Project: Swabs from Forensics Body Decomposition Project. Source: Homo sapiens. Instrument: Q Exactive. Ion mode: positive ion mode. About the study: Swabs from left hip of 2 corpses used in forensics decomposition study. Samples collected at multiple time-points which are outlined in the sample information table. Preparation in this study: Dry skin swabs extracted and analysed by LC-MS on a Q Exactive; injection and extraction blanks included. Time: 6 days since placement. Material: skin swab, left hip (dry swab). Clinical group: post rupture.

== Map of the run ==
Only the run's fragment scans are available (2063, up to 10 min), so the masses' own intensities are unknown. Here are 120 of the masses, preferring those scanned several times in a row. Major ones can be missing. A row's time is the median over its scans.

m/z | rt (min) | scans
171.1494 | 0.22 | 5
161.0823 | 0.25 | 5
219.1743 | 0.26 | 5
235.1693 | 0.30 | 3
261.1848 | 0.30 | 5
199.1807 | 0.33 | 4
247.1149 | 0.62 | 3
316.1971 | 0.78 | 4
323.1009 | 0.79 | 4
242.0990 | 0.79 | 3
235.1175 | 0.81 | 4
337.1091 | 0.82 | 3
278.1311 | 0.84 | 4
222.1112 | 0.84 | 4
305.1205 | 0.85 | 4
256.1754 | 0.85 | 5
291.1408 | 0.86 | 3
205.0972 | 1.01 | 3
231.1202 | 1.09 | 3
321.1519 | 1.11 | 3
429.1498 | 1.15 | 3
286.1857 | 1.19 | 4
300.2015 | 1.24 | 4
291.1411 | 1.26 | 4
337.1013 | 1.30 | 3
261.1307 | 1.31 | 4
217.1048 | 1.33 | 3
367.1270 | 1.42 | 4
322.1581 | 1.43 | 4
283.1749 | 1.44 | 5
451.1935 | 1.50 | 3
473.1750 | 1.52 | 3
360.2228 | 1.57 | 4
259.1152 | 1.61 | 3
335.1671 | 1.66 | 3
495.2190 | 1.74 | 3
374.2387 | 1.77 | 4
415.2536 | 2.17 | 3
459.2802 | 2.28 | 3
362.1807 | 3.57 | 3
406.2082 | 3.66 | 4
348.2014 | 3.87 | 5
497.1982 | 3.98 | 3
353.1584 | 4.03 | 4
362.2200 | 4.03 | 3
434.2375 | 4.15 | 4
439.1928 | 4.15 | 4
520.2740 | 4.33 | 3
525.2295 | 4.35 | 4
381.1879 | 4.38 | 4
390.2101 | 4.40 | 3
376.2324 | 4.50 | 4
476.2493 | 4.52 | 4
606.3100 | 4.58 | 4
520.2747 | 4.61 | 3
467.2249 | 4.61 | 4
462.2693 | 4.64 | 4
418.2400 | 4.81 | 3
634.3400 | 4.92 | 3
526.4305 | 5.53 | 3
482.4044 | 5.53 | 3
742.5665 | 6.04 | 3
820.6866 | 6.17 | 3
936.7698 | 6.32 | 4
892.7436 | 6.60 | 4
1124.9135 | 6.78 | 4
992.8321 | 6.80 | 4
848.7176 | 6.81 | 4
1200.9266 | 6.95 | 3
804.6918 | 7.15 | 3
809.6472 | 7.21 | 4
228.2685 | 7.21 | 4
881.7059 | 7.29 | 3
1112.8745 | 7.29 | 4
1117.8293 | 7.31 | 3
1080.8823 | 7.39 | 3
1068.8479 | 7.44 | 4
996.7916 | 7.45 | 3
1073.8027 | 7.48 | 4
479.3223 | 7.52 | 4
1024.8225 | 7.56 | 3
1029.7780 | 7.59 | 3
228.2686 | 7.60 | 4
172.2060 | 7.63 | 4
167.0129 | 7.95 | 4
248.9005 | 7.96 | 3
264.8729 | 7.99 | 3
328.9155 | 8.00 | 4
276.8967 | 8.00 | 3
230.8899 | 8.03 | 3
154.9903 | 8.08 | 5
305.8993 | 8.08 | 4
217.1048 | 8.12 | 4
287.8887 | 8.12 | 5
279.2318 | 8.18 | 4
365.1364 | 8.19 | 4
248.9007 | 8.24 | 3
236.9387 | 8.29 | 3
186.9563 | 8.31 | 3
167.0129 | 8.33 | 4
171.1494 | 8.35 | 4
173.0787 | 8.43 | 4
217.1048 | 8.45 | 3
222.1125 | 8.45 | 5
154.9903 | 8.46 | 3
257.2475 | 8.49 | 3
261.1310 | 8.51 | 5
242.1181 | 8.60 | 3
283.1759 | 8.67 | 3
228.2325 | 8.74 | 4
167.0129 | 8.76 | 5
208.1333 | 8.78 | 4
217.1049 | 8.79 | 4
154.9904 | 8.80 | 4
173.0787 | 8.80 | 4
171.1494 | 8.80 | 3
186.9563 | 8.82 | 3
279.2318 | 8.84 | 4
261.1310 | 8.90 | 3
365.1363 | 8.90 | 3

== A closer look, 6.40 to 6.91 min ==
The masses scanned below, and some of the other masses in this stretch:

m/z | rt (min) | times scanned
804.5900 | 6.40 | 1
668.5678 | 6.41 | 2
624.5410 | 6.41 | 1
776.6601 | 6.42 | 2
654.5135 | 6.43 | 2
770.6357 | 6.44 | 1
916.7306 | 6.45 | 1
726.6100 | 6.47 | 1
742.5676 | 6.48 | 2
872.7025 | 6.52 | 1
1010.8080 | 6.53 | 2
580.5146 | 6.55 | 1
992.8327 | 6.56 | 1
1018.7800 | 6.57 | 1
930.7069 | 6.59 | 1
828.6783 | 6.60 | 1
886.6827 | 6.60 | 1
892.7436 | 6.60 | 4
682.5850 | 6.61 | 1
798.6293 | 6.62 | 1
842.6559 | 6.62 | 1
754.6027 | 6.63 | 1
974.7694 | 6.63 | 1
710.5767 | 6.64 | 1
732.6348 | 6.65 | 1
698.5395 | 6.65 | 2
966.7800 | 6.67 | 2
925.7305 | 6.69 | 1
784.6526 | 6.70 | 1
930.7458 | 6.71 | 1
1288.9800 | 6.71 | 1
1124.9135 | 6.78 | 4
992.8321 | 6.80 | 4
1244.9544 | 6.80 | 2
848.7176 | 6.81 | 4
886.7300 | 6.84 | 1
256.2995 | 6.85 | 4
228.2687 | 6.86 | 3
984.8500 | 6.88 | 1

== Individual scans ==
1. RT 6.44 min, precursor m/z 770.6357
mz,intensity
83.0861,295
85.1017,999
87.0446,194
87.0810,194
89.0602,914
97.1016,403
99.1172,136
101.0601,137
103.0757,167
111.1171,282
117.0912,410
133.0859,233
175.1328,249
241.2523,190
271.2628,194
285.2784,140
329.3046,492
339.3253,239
Ion formula probably C41H88NO11+.
Peaks: 83.0861 C6H11+; 85.1017 C6H13+; 87.0446 C4H7O2+; 87.0810 C5H11O+; 97.1016 C7H13+; 99.1172 C7H15+; 101.0601 C5H9O2+; 103.0757 C5H11O2+; 111.1171 C8H15+; 117.0912 C6H13O2+; 175.1328 C9H19O3+; 241.2523 C16H33O+; 271.2628 C17H35O2+; 285.2784 C18H37O2+; 329.3046 C20H41O3+; 339.3253 C22H43O2+

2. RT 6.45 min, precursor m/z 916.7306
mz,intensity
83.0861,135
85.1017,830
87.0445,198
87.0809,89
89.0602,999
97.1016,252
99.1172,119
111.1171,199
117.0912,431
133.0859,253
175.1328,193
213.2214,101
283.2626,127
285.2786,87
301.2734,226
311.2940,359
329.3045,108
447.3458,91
Low-mass fragments fit 111.1171 C8H15+, 99.1172 C7H15+, 97.1016 C7H13+, 89.0602 C4H9O2+, 87.0445 C4H7O2+, 85.1017 C6H13+, 83.0861 C6H11+. Possible markers: 89.0602 (polyethylene glycol unit). No formula scored well. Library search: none.

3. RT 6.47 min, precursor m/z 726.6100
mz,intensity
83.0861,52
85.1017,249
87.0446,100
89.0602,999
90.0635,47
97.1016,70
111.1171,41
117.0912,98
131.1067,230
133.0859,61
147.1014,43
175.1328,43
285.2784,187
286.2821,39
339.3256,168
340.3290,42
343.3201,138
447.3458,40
Low-mass fragments fit 97.1016 C7H13+, 89.0602 C4H9O2+, 87.0446 C4H7O2+, 85.1017 C6H13+, 83.0861 C6H11+. Possible markers: 89.0602 (polyethylene glycol unit). No formula scored well. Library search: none.

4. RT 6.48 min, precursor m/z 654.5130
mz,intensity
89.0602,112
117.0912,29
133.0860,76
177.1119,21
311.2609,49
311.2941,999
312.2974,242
Likely CCCCCCCCCCCCCCCCCC(=O)OCCOCCOCCOCCOCCOCCOCCOCCO or a close isomer (C34H68O10, [M+NH4]+). Likely class: Fatty Acyls.
Peaks: 311.2609 C19H35O3+; 311.2941 C20H39O2+

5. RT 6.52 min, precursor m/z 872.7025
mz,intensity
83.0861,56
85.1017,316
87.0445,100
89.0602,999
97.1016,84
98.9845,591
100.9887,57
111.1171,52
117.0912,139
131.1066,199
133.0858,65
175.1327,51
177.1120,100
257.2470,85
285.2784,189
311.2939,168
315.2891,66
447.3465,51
Ion C46H98NO13+, likely [M+NH4]+ of C46H94O13; structure open. Likely class: Organooxygen compounds.
Peaks: 83.0861 C6H11+; 85.1017 C6H13+; 87.0445 C4H7O2+; 97.1016 C7H13+; 111.1171 C8H15+; 117.0912 C6H13O2+; 131.1066 C7H15O2+; 175.1327 C9H19O3+; 257.2470 C16H33O2+; 285.2784 C18H37O2+; 311.2939 C20H39O2+; 315.2891 C19H39O3+; 447.3465 C28H47O4+
Candidates for C46H94O13 [M+NH4]+, with the chance of each: CCCCCCCCCCCCCCCCOCCOCCOCCOCCOCCOCCOCCOCCOCCOCCOCCOCCOCCCCCC (8%); CCCCCCCCCCCCCCCCOCC(C)OCC(C)OCC(C)OCC(C)OCC(C)OCC(C)OCCOCCOCCOCCOCCOCCO (in silico) (4%); other (88%)

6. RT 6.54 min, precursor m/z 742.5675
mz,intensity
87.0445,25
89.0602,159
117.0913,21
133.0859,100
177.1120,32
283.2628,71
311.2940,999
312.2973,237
Tentatively CCCCCCCCCCCCCCCCCC(=O)OCCOCCOCCOCCOCCOCCOCCOCCOCCOCCO or a related isomer (C38H76O12, [M+NH4]+). Likely class: Fatty Acyls.
Peaks: 89.0602 C4H9O2+; 283.2628 C18H35O2+; 311.2940 C20H39O2+

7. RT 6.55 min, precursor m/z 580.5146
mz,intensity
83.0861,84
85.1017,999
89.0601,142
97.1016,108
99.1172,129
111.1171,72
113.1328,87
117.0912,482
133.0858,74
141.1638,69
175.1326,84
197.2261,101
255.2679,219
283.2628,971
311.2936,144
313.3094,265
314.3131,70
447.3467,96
Ion C32H70NO7+, likely [M+NH4]+ of C32H66O7; structure open. Likely class: Organooxygen compounds.
Peaks: 83.0861 C6H11+; 85.1017 C6H13+; 97.1016 C7H13+; 99.1172 C7H15+; 111.1171 C8H15+; 113.1328 C8H17+; 117.0912 C6H13O2+; 141.1638 C10H21+; 175.1326 C9H19O3+; 197.2261 C14H29+; 255.2679 C17H35O+; 283.2628 C18H35O2+; 311.2936 C20H39O2+; 313.3094 C20H41O2+
Candidates for C32H66O7 [M+NH4]+, with the chance of each: CCCCCCCCCCCCCCOCC(C)OCC(C)OCC(C)OCC(C)OCC(C)OCC(C)O (in silico) (19%); other (81%)

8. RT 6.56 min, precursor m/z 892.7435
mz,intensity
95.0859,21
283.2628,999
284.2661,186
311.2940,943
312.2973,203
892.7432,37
Likely CCCCCCCCCCCCCCCCCC(=O)OCCOCCOCCOCCOCCOCCOCCOCCOC(=O)CCCCCCCCCCCCCCC or a close isomer (C50H98O11, [M+NH4]+). Likely class: Glycerolipids.
Peaks: 283.2628 C18H35O2+; 311.2940 C20H39O2+; 892.7432 C50H102NO11+ (precursor)

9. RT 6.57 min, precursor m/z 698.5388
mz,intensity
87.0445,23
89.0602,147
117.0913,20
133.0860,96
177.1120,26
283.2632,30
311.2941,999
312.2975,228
Likely CCCCCCCCCCCCCCCCCC(=O)OCCOCCOCCOCCOCCOCCOCCOCCOCCO or a close isomer (C36H72O11, [M+NH4]+). Likely class: Fatty Acyls.
Peaks: 89.0602 C4H9O2+; 311.2941 C20H39O2+

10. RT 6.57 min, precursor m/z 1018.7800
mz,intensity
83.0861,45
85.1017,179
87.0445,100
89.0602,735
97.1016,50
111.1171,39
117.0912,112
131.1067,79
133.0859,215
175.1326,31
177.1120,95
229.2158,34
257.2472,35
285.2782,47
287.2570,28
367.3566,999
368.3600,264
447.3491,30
Low-mass fragments fit 97.1016 C7H13+, 89.0602 C4H9O2+, 87.0445 C4H7O2+, 85.1017 C6H13+. Possible markers: 89.0602 (polyethylene glycol unit). No formula scored well. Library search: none.

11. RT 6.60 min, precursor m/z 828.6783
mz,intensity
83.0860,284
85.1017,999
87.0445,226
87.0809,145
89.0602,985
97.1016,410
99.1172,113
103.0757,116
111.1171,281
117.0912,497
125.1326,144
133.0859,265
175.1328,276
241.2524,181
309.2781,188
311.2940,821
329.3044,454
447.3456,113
Ion formula probably C44H94NO12+.
Peaks: 83.0860 C6H11+; 85.1017 C6H13+; 87.0445 C4H7O2+; 87.0809 C5H11O+; 97.1016 C7H13+; 99.1172 C7H15+; 103.0757 C5H11O2+; 111.1171 C8H15+; 117.0912 C6H13O2+; 125.1326 C9H17+; 175.1328 C9H19O3+; 241.2524 C16H33O+; 309.2781 C20H37O2+; 311.2940 C20H39O2+; 329.3044 C20H41O3+; 447.3456 C28H47O4+

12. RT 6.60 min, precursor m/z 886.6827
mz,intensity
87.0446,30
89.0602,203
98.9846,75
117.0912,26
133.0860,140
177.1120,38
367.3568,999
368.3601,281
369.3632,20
Ion C46H96NO14+, likely [M+NH4]+ of C46H92O14; structure open.
Peaks: 89.0602 C4H9O2+; 367.3568 C24H47O2+
Candidates for C46H92O14 [M+NH4]+, with the chance of each: CCCCCCCCCCCCCCCCCCCCCC(=O)OCCOCCOCCOCCOCCOCCOCCOCCOCCOCCOCCOCCO (in silico) (19%); other (81%)

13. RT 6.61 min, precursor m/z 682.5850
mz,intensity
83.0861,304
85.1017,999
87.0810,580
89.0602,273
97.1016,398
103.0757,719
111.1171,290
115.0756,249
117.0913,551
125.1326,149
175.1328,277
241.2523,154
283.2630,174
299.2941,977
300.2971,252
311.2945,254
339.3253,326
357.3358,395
Ion formula probably C37H80NO9+.
Peaks: 83.0861 C6H11+; 85.1017 C6H13+; 87.0810 C5H11O+; 97.1016 C7H13+; 103.0757 C5H11O2+; 111.1171 C8H15+; 115.0756 C6H11O2+; 117.0913 C6H13O2+; 125.1326 C9H17+; 175.1328 C9H19O3+; 241.2523 C16H33O+; 283.2630 C18H35O2+; 299.2941 C19H39O2+; 311.2945 C20H39O2+; 339.3253 C22H43O2+; 357.3358 C22H45O3+

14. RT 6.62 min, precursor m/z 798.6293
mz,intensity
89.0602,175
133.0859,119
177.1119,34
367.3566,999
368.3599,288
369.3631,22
Ion C42H88NO12+, likely [M+NH4]+ of C42H84O12; structure open. Likely class: Fatty Acyls.
Peaks: 367.3566 C24H47O2+
Candidates for C42H84O12 [M+NH4]+, with the chance of each: CCCCCCCCCCCCCCCCCCCCCC(=O)OCCOCCOCCOCCOCCOCCOCCOCCOCCOCCO (in silico) (20%); other (80%)

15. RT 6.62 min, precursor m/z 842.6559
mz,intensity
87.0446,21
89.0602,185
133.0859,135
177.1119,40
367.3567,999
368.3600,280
Ion C44H92NO13+, likely [M+NH4]+ of C44H88O13; structure open.
Peaks: 367.3567 C24H47O2+

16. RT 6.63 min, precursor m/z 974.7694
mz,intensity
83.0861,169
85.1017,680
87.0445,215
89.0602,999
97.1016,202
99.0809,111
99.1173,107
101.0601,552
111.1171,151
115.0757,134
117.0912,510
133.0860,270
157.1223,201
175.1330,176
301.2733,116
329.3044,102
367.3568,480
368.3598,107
Low-mass fragments fit 111.1171 C8H15+, 99.1173 C7H15+, 97.1016 C7H13+, 89.0602 C4H9O2+, 87.0445 C4H7O2+, 85.1017 C6H13+, 83.0861 C6H11+. Possible markers: 89.0602 (polyethylene glycol unit). No formula scored well. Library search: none.

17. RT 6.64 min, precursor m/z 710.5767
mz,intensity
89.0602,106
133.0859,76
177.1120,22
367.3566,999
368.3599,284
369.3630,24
Tentatively CCCCCCCCCCCCCCCCCCCCCC(=O)OCCOCCOCCOCCOCCOCCOCCOCCO or a related isomer (C38H76O10, [M+NH4]+). Likely class: Fatty Acyls.
Peaks: 367.3566 C24H47O2+

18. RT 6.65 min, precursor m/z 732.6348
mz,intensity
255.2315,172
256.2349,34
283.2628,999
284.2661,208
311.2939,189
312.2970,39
Ion formula probably C42H86NO8+.
Peaks: 255.2315 C16H31O2+; 283.2628 C18H35O2+; 311.2939 C20H39O2+

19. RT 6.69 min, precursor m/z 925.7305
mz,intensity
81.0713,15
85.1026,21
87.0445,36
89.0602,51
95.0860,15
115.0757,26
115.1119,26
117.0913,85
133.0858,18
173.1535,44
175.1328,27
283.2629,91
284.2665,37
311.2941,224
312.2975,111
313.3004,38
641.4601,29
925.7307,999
Low-mass fragments fit 89.0602 C4H9O2+, 87.0445 C4H7O2+, 85.1026 C6H13+, 81.0713 C6H9+. Possible markers: 89.0602 (polyethylene glycol unit). No formula scored well. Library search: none.

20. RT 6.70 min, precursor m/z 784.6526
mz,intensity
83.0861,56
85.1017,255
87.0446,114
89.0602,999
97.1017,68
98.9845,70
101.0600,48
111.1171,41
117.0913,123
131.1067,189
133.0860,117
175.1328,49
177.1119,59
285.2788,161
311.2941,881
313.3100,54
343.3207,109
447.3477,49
Ion formula probably C42H90NO11+.
Peaks: 83.0861 C6H11+; 85.1017 C6H13+; 87.0446 C4H7O2+; 97.1017 C7H13+; 101.0600 C5H9O2+; 111.1171 C8H15+; 117.0913 C6H13O2+; 131.1067 C7H15O2+; 175.1328 C9H19O3+; 285.2788 C18H37O2+; 311.2941 C20H39O2+; 313.3100 C20H41O2+; 343.3207 C21H43O3+

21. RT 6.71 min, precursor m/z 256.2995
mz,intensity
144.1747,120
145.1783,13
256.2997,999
Ion formula C17H38N+; adduct and structure open. Likely class: Organonitrogen compounds.
Peaks: 144.1747 C9H22N+ loss of C8H16; 256.2997 C17H38N+ (precursor)

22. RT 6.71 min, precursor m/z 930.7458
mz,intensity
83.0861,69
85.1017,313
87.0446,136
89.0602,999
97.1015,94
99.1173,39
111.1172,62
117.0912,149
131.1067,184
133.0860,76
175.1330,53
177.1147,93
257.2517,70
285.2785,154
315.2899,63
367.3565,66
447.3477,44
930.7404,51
Ion formula probably C49H104NO14+.
Peaks: 83.0861 C6H11+; 85.1017 C6H13+; 87.0446 C4H7O2+; 97.1015 C7H13+; 111.1172 C8H15+; 117.0912 C6H13O2+; 131.1067 C7H15O2+; 175.1330 C9H19O3+; 285.2785 C18H37O2+; 315.2899 C19H39O3+; 367.3565 C24H47O2+; 447.3477 C28H47O4+; 930.7404 C49H104NO14+ (precursor)

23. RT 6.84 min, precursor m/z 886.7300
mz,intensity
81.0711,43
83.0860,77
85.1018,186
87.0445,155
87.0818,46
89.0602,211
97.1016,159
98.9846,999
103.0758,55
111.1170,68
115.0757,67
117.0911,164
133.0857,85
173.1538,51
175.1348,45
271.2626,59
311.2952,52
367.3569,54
Low-mass fragments fit 111.1170 C8H15+, 97.1016 C7H13+, 89.0602 C4H9O2+, 87.0445 C4H7O2+, 85.1018 C6H13+, 83.0860 C6H11+. Possible markers: 89.0602 (polyethylene glycol unit). No formula scored well. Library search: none.

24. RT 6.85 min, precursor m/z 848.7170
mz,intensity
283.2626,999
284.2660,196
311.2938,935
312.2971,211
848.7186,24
Likely CCCCCCCCCCCCCCCCCC(=O)OCCOCCOCCOCCOCCOCCOCCOC(=O)CCCCCCCCCCCCCCC or a close isomer (C48H94O10, [M+NH4]+). Likely class: Glycerolipids.
Peaks: 283.2626 C18H35O2+; 311.2938 C20H39O2+; 848.7186 C48H98NO10+ (precursor)

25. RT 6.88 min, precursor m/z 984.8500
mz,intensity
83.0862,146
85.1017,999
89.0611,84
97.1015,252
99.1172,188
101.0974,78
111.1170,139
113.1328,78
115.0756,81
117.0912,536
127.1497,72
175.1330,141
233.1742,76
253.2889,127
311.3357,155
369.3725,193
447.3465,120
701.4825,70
Low-mass fragments fit 127.1497 C9H19+, 113.1328 C8H17+, 111.1170 C8H15+, 99.1172 C7H15+, 97.1015 C7H13+, 89.0611 C4H9O2+, 85.1017 C6H13+, 83.0862 C6H11+. No formula scored well. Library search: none.

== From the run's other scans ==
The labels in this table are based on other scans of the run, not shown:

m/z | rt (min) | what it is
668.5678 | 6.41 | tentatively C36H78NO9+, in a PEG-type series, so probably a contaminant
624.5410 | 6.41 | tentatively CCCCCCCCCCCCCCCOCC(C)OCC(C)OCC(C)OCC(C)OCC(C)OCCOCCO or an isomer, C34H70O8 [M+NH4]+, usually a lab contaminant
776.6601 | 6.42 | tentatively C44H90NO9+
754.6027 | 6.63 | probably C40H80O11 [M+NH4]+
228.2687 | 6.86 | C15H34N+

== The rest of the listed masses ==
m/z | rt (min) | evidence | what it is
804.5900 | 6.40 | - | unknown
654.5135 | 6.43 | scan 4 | likely CCCCCCCCCCCCCCCCCC(=O)OCCOCCOCCOCCOCCOCCOCCOCCO or an isomer, C34H68O10 [M+NH4]+, usually a lab contaminant
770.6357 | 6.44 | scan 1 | tentatively C41H88NO11+
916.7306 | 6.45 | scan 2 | unknown
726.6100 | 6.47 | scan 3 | unknown
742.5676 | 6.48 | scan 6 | tentatively CCCCCCCCCCCCCCCCCC(=O)OCCOCCOCCOCCOCCOCCOCCOCCOCCOCCO or an isomer, C38H76O12 [M+NH4]+, usually a lab contaminant
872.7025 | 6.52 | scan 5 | probably C46H94O13 [M+NH4]+
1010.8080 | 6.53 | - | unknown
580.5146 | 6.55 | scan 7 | probably C32H66O7 [M+NH4]+, in a PEG-type series, so probably a contaminant
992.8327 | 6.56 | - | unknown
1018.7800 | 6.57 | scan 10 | unknown
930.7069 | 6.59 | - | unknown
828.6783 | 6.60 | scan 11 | tentatively C44H94NO12+
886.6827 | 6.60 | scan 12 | probably C46H92O14 [M+NH4]+
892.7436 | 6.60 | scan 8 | likely CCCCCCCCCCCCCCCCCC(=O)OCCOCCOCCOCCOCCOCCOCCOCCOC(=O)CCCCCCCCCCCCCCC or an isomer, C50H98O11 [M+NH4]+, usually a lab contaminant
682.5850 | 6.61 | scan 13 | tentatively C37H80NO9+
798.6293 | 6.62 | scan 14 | probably C42H84O12 [M+NH4]+
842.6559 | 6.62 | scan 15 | probably C44H88O13 [M+NH4]+
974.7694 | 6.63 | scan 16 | unknown
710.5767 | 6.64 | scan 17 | tentatively CCCCCCCCCCCCCCCCCCCCCC(=O)OCCOCCOCCOCCOCCOCCOCCOCCO or an isomer, C38H76O10 [M+NH4]+, usually a lab contaminant
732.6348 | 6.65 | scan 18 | tentatively C42H86NO8+
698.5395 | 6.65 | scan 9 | likely CCCCCCCCCCCCCCCCCC(=O)OCCOCCOCCOCCOCCOCCOCCOCCOCCO or an isomer, C36H72O11 [M+NH4]+, usually a lab contaminant
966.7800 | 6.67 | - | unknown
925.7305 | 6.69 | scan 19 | unknown
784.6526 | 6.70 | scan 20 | tentatively C42H90NO11+
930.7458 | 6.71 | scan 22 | tentatively C49H104NO14+
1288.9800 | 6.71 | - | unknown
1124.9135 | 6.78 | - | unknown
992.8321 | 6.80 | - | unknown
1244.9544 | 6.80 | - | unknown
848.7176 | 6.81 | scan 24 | likely CCCCCCCCCCCCCCCCCC(=O)OCCOCCOCCOCCOCCOCCOCCOC(=O)CCCCCCCCCCCCCCC or an isomer, C48H94O10 [M+NH4]+, usually a lab contaminant
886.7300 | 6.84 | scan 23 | unknown
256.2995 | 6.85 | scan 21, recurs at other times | C17H38N+ (perhaps background, or a peak's tail)
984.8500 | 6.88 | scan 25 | unknown